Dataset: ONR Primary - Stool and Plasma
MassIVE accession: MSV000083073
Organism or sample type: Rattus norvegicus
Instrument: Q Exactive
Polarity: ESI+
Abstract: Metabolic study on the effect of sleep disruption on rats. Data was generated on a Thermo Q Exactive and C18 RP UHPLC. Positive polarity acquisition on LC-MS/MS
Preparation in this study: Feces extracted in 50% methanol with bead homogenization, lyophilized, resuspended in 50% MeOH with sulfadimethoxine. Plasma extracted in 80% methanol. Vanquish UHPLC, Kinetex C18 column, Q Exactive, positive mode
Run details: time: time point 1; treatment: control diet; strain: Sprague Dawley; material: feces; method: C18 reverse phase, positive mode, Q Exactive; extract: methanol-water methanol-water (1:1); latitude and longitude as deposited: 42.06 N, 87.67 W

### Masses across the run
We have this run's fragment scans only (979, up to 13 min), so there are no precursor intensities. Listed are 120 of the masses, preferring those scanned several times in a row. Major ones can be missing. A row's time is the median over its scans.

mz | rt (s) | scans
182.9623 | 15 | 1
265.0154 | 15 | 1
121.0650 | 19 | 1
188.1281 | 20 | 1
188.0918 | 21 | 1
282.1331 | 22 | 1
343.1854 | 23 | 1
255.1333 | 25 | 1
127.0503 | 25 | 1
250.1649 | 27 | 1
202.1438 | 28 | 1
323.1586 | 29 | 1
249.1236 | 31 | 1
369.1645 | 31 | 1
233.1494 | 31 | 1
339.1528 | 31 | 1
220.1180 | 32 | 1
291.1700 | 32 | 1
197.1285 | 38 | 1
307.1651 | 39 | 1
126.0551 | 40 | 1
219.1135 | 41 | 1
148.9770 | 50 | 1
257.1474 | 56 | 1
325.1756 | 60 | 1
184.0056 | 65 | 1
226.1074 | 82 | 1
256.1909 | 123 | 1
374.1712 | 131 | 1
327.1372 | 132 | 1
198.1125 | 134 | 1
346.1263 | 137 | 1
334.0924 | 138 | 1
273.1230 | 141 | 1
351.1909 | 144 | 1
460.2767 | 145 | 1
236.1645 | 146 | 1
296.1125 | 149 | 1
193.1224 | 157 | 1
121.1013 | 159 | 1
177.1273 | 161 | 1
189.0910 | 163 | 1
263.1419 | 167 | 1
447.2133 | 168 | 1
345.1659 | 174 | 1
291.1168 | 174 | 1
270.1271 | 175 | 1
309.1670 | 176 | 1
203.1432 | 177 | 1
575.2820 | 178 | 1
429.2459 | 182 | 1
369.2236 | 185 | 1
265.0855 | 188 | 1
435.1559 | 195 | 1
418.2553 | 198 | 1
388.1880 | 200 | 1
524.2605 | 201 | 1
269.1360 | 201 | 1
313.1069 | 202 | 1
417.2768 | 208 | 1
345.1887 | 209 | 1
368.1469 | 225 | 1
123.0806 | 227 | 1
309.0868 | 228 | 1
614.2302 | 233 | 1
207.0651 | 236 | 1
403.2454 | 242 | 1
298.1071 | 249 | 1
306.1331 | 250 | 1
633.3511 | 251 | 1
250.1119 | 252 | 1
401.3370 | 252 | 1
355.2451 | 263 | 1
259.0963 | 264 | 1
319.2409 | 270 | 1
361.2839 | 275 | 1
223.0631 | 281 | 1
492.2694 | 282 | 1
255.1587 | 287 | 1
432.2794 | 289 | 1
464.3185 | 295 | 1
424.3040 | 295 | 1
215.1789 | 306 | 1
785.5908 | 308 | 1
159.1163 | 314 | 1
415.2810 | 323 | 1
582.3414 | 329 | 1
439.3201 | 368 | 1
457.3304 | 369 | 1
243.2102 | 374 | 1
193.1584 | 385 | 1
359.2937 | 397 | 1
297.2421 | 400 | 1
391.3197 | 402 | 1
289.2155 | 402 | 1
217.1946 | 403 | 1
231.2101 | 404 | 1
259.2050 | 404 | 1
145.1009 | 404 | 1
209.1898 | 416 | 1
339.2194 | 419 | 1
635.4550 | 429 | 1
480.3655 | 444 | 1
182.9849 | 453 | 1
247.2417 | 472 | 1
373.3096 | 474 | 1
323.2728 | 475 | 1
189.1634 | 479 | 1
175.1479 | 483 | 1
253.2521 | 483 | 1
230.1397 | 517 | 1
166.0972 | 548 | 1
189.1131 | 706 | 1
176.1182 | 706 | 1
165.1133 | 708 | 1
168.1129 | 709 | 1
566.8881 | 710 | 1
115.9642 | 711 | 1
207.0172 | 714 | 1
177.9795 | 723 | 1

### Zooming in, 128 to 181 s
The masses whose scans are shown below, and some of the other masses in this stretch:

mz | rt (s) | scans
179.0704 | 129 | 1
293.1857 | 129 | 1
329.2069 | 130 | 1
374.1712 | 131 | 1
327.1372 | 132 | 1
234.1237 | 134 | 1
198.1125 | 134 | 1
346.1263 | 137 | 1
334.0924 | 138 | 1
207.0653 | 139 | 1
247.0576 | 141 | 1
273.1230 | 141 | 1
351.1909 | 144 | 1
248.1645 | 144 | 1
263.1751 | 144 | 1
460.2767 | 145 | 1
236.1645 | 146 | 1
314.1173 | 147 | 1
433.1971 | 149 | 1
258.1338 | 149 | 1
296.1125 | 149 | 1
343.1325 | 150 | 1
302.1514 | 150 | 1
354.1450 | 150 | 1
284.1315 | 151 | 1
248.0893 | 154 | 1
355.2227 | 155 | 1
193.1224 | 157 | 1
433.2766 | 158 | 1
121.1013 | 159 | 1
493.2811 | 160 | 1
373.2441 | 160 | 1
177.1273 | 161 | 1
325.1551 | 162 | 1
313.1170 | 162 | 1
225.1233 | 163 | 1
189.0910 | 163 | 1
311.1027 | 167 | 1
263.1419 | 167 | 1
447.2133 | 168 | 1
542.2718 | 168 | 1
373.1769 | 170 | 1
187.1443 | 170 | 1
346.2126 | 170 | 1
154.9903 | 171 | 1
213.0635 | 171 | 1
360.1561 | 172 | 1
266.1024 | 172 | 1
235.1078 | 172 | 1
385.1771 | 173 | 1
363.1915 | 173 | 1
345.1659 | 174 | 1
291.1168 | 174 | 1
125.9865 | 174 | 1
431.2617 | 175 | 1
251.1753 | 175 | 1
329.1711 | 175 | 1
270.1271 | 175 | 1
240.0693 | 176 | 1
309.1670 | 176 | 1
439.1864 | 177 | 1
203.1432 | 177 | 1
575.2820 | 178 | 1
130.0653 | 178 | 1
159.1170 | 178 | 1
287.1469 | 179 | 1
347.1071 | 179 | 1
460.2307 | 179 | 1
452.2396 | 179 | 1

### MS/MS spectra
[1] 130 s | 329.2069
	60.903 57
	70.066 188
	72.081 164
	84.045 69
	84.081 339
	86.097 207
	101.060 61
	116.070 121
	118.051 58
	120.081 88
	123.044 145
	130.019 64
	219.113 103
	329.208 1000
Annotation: Tentative formulas, best first: C16H29N2O5+, score 0.64. The first would be C16H28N2O5 as [M+H]+. Assuming C16H29N2O5+: fragment formulas: 123.044 C7H7O2+, 120.081 C8H10N+, 116.070 C5H10NO2+, 101.060 C5H9O2+, 86.097 C5H12N+, 84.081 C5H10N+, 84.045 C4H6NO+, 72.081 C4H10N+, 70.066 C4H8N+.

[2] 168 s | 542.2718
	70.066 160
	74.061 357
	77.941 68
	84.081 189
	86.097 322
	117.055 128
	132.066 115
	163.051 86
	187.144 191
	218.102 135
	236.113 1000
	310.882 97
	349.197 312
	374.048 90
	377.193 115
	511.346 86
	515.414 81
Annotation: Likely formula C25H39N3O10 ([M+H]+, ion C25H40N3O10+). (p = 0.88).
Peaks: 377.193 = C16H29N2O8+ | 349.197 = C15H29N2O7+ | 236.113 = C9H18NO6+ | 187.144 = C9H19N2O2+ | 163.051 = C8H7N2O2+ | 132.066 = C5H10NO3+ | 117.055 = C5H9O3+ | 86.097 = C5H12N+ | 84.081 = C5H10N+ | 74.061 = C3H8NO+ | 70.066 = C4H8N+
Possible structures for C25H39N3O10 [M+H]+ (probability): CC(C)CC(NC(=O)C(NCC(=O)C(O)C(O)C(O)CO)C(C)O)C(=O)NC(Cc1ccccc1)C(=O)O (in silico): 7% | CCC(C)C(NC(=O)C(NCC(=O)C(O)C(O)C(O)CO)C(C)O)C(=O)NC(Cc1ccccc1)C(=O)O (in silico): 5% | not listed: 88%

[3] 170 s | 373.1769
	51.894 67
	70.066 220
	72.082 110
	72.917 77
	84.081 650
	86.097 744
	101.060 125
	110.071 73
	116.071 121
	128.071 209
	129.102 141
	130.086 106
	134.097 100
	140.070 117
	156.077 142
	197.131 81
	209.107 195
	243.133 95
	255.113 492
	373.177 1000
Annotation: Fragments with one fitting formula: 156.077 C6H10N3O2+, 134.097 C9H12N+, 129.102 C6H13N2O+, 128.071 C6H10NO2+, 116.071 C5H10NO2+, 101.060 C5H9O2+, 86.097 C5H12N+, 84.081 C5H10N+, 70.066 C4H8N+.

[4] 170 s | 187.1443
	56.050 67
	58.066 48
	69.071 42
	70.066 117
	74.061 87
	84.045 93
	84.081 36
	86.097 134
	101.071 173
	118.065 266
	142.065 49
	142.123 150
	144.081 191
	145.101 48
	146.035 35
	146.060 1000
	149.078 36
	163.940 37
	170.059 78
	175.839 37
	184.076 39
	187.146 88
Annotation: Tentative composition C9H19N2O2+. Much of the strong signal is not assigned to this ion.

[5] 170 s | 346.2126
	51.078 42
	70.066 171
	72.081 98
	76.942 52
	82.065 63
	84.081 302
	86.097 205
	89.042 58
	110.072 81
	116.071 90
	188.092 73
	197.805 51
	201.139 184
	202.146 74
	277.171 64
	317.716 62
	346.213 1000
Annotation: Tentative composition C19H28N3O3+. This ion alone may not settle the call. (p = 0.78).
Peaks: 346.213 = C19H28N3O3+ (precursor) | 201.139 = C13H17N2+ | 116.071 = C5H10NO2+ | 110.072 = C5H8N3+ | 86.097 = C5H12N+ | 84.081 = C5H10N+ | 82.065 = C5H8N+ | 72.081 = C4H10N+ | 70.066 = C4H8N+

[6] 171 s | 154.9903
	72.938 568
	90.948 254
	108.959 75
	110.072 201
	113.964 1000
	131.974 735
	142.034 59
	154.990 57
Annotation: Reads as inorganic or metal-containing ion. (p = 0.80)

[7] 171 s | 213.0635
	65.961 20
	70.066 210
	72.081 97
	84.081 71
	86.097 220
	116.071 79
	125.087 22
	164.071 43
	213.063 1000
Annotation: Tentative composition C10H10N2NaO2+. This ion alone may not settle the call.

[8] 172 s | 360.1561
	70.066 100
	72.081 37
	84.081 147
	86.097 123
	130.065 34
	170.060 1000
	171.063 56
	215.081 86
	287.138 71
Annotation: Fragments with one fitting formula: 86.097 C5H12N+, 84.081 C5H10N+, 70.066 C4H8N+.

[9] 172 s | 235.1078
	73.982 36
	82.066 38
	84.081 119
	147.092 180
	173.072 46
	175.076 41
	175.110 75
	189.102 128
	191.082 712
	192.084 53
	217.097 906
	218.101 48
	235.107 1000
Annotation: Tentatively 4-(2-hydroxyethyl)-6,7-dimethyl-1H-quinoxaline-2,3-dione, Cc1cc2[nH]c(=O)c(=O)n(CCO)c2cc1C (C12H14N2O3, [M+H]+). (p = 0.55).
Peaks: 235.107 = C12H15N2O3+ (precursor) | 217.097 = C12H13N2O2+ loss of H2O | 191.082 = C10H11N2O2+ loss of C2H4O | 189.102 = C11H13N2O+ loss of CH2O2 | 175.076 = C11H11O2+ loss of CH4N2O | 173.072 = C10H9N2O+ loss of C2H6O2 | 147.092 = C9H11N2+ loss of C3H4O3 | 84.081 = C5H10N+ | 82.066 = C5H8N+
Possible structures for C12H14N2O3 [M+H]+ (probability): 4-(2-hydroxyethyl)-6,7-dimethyl-1H-quinoxaline-2,3-dione, Cc1cc2[nH]c(=O)c(=O)n(CCO)c2cc1C: 55% | not listed: 45%

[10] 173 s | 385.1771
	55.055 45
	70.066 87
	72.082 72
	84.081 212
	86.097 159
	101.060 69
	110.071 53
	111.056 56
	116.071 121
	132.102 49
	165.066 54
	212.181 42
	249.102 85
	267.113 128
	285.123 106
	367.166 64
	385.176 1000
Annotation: Fragments with one fitting formula: 116.071 C5H10NO2+, 111.056 C5H7N2O+, 110.071 C5H8N3+, 101.060 C5H9O2+, 86.097 C5H12N+, 84.081 C5H10N+, 72.082 C4H10N+, 70.066 C4H8N+, 55.055 C4H7+.

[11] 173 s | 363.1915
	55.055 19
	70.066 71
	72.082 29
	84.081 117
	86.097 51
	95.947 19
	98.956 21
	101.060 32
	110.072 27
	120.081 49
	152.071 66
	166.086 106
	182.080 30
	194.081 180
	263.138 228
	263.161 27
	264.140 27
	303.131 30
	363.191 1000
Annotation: Fragments with one fitting formula: 152.071 C8H10NO2+, 120.081 C8H10N+, 101.060 C5H9O2+, 86.097 C5H12N+, 84.081 C5H10N+, 72.082 C4H10N+, 70.066 C4H8N+, 55.055 C4H7+.

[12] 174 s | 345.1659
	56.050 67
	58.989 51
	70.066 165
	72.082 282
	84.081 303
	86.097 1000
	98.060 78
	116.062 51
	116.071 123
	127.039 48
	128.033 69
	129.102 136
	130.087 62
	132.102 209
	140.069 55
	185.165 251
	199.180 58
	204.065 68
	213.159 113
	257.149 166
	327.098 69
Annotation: Fragments with one fitting formula: 132.102 C6H14NO2+, 130.087 C6H12NO2+, 116.071 C5H10NO2+, 98.060 C5H8NO+, 86.097 C5H12N+, 84.081 C5H10N+, 72.082 C4H10N+, 70.066 C4H8N+, 56.050 C3H6N+. Tentative formulas, best first: C15H25N2O7+, score 0.13.

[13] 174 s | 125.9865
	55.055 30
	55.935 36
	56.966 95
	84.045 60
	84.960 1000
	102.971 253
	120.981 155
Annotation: Likely calcium adduct ion: CaC3H4NO2+. (p = 0.65)

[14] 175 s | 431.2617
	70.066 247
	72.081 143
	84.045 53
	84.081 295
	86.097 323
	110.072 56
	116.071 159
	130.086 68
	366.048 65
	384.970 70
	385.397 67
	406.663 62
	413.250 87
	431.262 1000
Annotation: Fragments with one fitting formula: 130.086 C6H12NO2+, 116.071 C5H10NO2+, 86.097 C5H12N+, 84.081 C5H10N+, 84.045 C4H6NO+, 72.081 C4H10N+, 70.066 C4H8N+.

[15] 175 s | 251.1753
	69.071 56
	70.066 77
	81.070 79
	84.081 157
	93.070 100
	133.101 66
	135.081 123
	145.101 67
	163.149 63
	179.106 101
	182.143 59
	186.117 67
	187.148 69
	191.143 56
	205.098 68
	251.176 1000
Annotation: Tentative composition C14H23N2O2+. (p = 0.66).
Peaks: 251.176 = C14H23N2O2+ (precursor) | 191.143 = C13H19O+ loss of CH4N2O | 145.101 = C11H13+ | 135.081 = C9H11O+ | 133.101 = C10H13+ | 93.070 = C7H9+ | 84.081 = C5H10N+ | 81.070 = C6H9+ | 70.066 = C4H8N+ | 69.071 = C5H9+

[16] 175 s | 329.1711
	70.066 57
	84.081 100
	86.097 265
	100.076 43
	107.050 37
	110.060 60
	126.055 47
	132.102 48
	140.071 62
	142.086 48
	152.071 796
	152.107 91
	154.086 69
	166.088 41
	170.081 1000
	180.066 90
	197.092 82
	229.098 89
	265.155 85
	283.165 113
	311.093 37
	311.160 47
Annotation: Likely formula C15H24N2O6 ([M+H]+, ion C15H25N2O6+). (p = 0.87).
Peaks: 311.160 = C15H23N2O5+ loss of H2O | 283.165 = C14H23N2O4+ loss of CH2O2 | 265.155 = C14H21N2O3+ loss of CH2O2 + H2O | 229.098 = C13H13N2O2+ | 197.092 = C9H13N2O3+ | 180.066 = C9H10NO3+ | 170.081 = C8H12NO3+ | 166.088 = C9H12NO2+ | 154.086 = C8H12NO2+ | 152.107 = C9H14NO+ | 152.071 = C8H10NO2+ | 142.086 = C7H12NO2+ | 140.071 = C7H10NO2+ | 132.102 = C6H14NO2+ | 126.055 = C6H8NO2+ | 110.060 = C6H8NO+ | 100.076 = C5H10NO+ | 86.097 = C5H12N+ | 84.081 = C5H10N+ | 70.066 = C4H8N+

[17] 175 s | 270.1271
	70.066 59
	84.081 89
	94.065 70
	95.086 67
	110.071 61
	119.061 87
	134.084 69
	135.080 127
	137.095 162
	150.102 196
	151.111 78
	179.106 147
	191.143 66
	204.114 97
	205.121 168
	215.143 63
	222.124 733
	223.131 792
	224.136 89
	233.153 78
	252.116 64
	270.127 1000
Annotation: Losses from the precursor: CH4S to 222.124. Tentative formulas, best first: C12H20N3O2S+, score 0.70. The first would be C12H19N3O2S as [M+H]+. Assuming C12H20N3O2S+: peaks explained: 252.116 C12H18N3OS+, 222.124 C11H16N3O2+, 204.114 C11H14N3O+, 179.106 C11H15O2+, 150.102 C8H12N3+, 135.080 C9H11O+, 119.061 C7H7N2+, 110.071 C5H8N3+, 95.086 C7H11+, 94.065 C6H8N+, 84.081 C5H10N+, 70.066 C4H8N+.

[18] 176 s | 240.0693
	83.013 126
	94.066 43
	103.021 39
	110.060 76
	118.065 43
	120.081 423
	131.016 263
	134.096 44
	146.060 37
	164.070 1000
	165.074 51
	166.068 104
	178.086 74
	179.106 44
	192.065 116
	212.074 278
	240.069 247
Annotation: Tentative composition C11H14NO3S+. (p = 0.58).
Peaks: 240.069 = C11H14NO3S+ (precursor) | 212.074 = C10H14NO2S+ loss of CO | 192.065 = C10H10NO3+ loss of CH4S | 178.086 = C10H12NO2+ loss of CH2OS | 166.068 = C9H12NS+ loss of C2H2O3 | 164.070 = C9H10NO2+ loss of C2H4OS | 134.096 = C9H12N+ | 131.016 = C5H7O2S+ | 120.081 = C8H10N+ | 118.065 = C8H8N+ | 110.060 = C6H8NO+ | 94.066 = C6H8N+ | 83.013 = C4H3O2+
Possible structures for C11H13NO3S [M+H]+ (probability): CSCCC1C(=O)OCc2ccc(C=O)n21: 10% | not listed: 90%

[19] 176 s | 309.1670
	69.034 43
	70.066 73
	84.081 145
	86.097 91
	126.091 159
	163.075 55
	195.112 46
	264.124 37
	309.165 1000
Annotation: Fragments with one fitting formula: 86.097 C5H12N+, 84.081 C5H10N+, 70.066 C4H8N+.

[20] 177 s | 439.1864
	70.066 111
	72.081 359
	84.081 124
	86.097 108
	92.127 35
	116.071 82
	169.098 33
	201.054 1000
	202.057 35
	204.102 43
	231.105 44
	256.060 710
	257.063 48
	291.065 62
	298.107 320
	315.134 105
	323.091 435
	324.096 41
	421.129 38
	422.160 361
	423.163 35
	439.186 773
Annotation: Likely formula C24H26N2O6 ([M+H]+, ion C24H27N2O6+). (p = 0.86).
Peaks: 439.186 = C24H27N2O6+ (precursor) | 422.160 = C24H24NO6+ loss of NH3 | 323.091 = C19H15O5+ | 315.134 = C17H19N2O4+ | 291.065 = C18H11O4+ | 256.060 = C14H10NO4+ | 204.102 = C12H14NO2+ | 201.054 = C12H9O3+ | 116.071 = C5H10NO2+ | 86.097 = C5H12N+ | 84.081 = C5H10N+ | 72.081 = C4H10N+ | 70.066 = C4H8N+

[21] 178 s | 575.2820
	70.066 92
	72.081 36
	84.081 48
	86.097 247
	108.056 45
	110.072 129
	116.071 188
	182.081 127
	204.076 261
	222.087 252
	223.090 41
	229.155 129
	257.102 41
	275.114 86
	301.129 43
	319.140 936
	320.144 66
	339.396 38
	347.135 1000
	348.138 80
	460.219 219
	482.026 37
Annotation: Fragments with one fitting formula: 116.071 C5H10NO2+, 110.072 C5H8N3+, 86.097 C5H12N+, 70.066 C4H8N+. Tentative formulas, best first: C27H39N6O8+, score 0.09.

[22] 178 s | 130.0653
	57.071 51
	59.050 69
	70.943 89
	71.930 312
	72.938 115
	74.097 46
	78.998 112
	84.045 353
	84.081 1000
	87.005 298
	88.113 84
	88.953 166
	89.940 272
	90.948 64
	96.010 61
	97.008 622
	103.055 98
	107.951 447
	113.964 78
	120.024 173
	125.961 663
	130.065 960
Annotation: Tentative composition C9H8N+. Much of the strong signal is not assigned to this ion.

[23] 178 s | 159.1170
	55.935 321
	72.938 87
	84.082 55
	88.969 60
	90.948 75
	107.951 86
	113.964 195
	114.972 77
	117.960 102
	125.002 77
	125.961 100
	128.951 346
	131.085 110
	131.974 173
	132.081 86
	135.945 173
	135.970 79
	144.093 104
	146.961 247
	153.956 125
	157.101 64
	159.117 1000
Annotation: Losses from the precursor: C2H4 to 131.085. Fragments with one fitting formula: 157.101 C12H13+, 131.085 C10H11+.

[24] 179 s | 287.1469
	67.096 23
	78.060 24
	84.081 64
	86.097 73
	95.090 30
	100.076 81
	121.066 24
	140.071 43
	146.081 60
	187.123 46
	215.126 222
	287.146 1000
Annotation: Fragments with one fitting formula: 140.071 C7H10NO2+, 100.076 C5H10NO+, 86.097 C5H12N+, 84.081 C5H10N+.

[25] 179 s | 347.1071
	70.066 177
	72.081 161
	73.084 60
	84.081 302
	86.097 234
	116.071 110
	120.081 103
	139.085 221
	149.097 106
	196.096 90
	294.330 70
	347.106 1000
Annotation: Fragments with one fitting formula: 149.097 C10H13O+, 120.081 C8H10N+, 116.071 C5H10NO2+, 86.097 C5H12N+, 84.081 C5H10N+, 72.081 C4H10N+, 70.066 C4H8N+.

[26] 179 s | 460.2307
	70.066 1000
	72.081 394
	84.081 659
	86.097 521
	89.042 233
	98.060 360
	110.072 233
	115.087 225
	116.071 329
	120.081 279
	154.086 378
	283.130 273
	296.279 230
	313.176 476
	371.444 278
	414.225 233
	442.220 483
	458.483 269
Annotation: Fragments with one fitting formula: 154.086 C8H12NO2+, 120.081 C8H10N+, 116.071 C5H10NO2+, 115.087 C5H11N2O+, 110.072 C5H8N3+, 98.060 C5H8NO+, 86.097 C5H12N+, 84.081 C5H10N+, 72.081 C4H10N+, 70.066 C4H8N+.

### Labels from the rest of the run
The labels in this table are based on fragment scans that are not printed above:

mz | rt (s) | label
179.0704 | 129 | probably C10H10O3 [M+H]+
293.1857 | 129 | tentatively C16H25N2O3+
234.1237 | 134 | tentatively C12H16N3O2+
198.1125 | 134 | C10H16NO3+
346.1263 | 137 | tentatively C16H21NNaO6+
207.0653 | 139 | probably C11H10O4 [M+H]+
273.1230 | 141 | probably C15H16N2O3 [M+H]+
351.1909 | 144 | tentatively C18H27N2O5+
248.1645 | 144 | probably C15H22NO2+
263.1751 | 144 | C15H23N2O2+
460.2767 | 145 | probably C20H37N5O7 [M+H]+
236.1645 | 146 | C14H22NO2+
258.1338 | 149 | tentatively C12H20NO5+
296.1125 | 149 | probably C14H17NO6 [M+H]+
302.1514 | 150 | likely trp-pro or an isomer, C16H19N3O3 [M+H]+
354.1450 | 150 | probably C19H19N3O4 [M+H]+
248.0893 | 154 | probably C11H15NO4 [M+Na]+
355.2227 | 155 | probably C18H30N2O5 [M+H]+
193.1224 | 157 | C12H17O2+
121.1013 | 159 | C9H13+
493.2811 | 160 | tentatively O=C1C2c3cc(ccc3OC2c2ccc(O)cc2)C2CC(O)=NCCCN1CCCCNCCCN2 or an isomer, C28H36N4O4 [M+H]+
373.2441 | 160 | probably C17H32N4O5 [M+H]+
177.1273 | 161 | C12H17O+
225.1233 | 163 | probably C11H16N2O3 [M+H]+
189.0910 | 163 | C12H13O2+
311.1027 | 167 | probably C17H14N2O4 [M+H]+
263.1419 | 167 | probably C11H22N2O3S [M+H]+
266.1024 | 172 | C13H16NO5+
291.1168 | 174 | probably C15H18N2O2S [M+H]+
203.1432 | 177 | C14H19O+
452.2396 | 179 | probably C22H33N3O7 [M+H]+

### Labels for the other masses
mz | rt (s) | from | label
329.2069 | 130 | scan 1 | unknown
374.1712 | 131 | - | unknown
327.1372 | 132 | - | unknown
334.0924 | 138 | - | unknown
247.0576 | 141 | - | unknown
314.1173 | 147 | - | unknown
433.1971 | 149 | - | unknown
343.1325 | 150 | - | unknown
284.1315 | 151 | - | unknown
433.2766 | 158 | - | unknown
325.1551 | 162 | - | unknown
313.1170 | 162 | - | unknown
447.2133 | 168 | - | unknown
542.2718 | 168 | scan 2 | probably C25H39N3O10 [M+H]+
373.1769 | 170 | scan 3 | unknown
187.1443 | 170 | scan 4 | tentatively C9H19N2O2+ (the spectrum may be mixed)
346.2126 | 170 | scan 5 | tentatively C19H28N3O3+
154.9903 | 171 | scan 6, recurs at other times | probably an inorganic or metal-containing ion (perhaps background, or a peak's tail)
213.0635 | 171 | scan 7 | tentatively C10H10N2NaO2+
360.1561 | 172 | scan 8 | unknown
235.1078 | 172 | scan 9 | tentatively 4-(2-hydroxyethyl)-6,7-dimethyl-1H-quinoxaline-2,3-dione, C12H14N2O3 [M+H]+
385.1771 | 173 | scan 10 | unknown
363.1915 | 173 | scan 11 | unknown
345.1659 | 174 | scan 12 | unknown
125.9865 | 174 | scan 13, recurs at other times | probably a calcium adduct ion (perhaps background, or a peak's tail)
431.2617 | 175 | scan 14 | unknown
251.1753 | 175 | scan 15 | tentatively C14H23N2O2+
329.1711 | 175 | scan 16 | probably C15H24N2O6 [M+H]+
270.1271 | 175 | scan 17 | unknown
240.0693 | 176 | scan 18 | tentatively C11H14NO3S+
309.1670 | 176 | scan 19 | unknown
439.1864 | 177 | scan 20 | probably C24H26N2O6 [M+H]+
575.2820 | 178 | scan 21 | unknown
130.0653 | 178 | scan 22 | tentatively C9H8N+ (the spectrum may be mixed)
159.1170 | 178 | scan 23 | unknown
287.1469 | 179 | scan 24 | unknown
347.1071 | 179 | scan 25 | unknown
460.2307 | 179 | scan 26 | unknown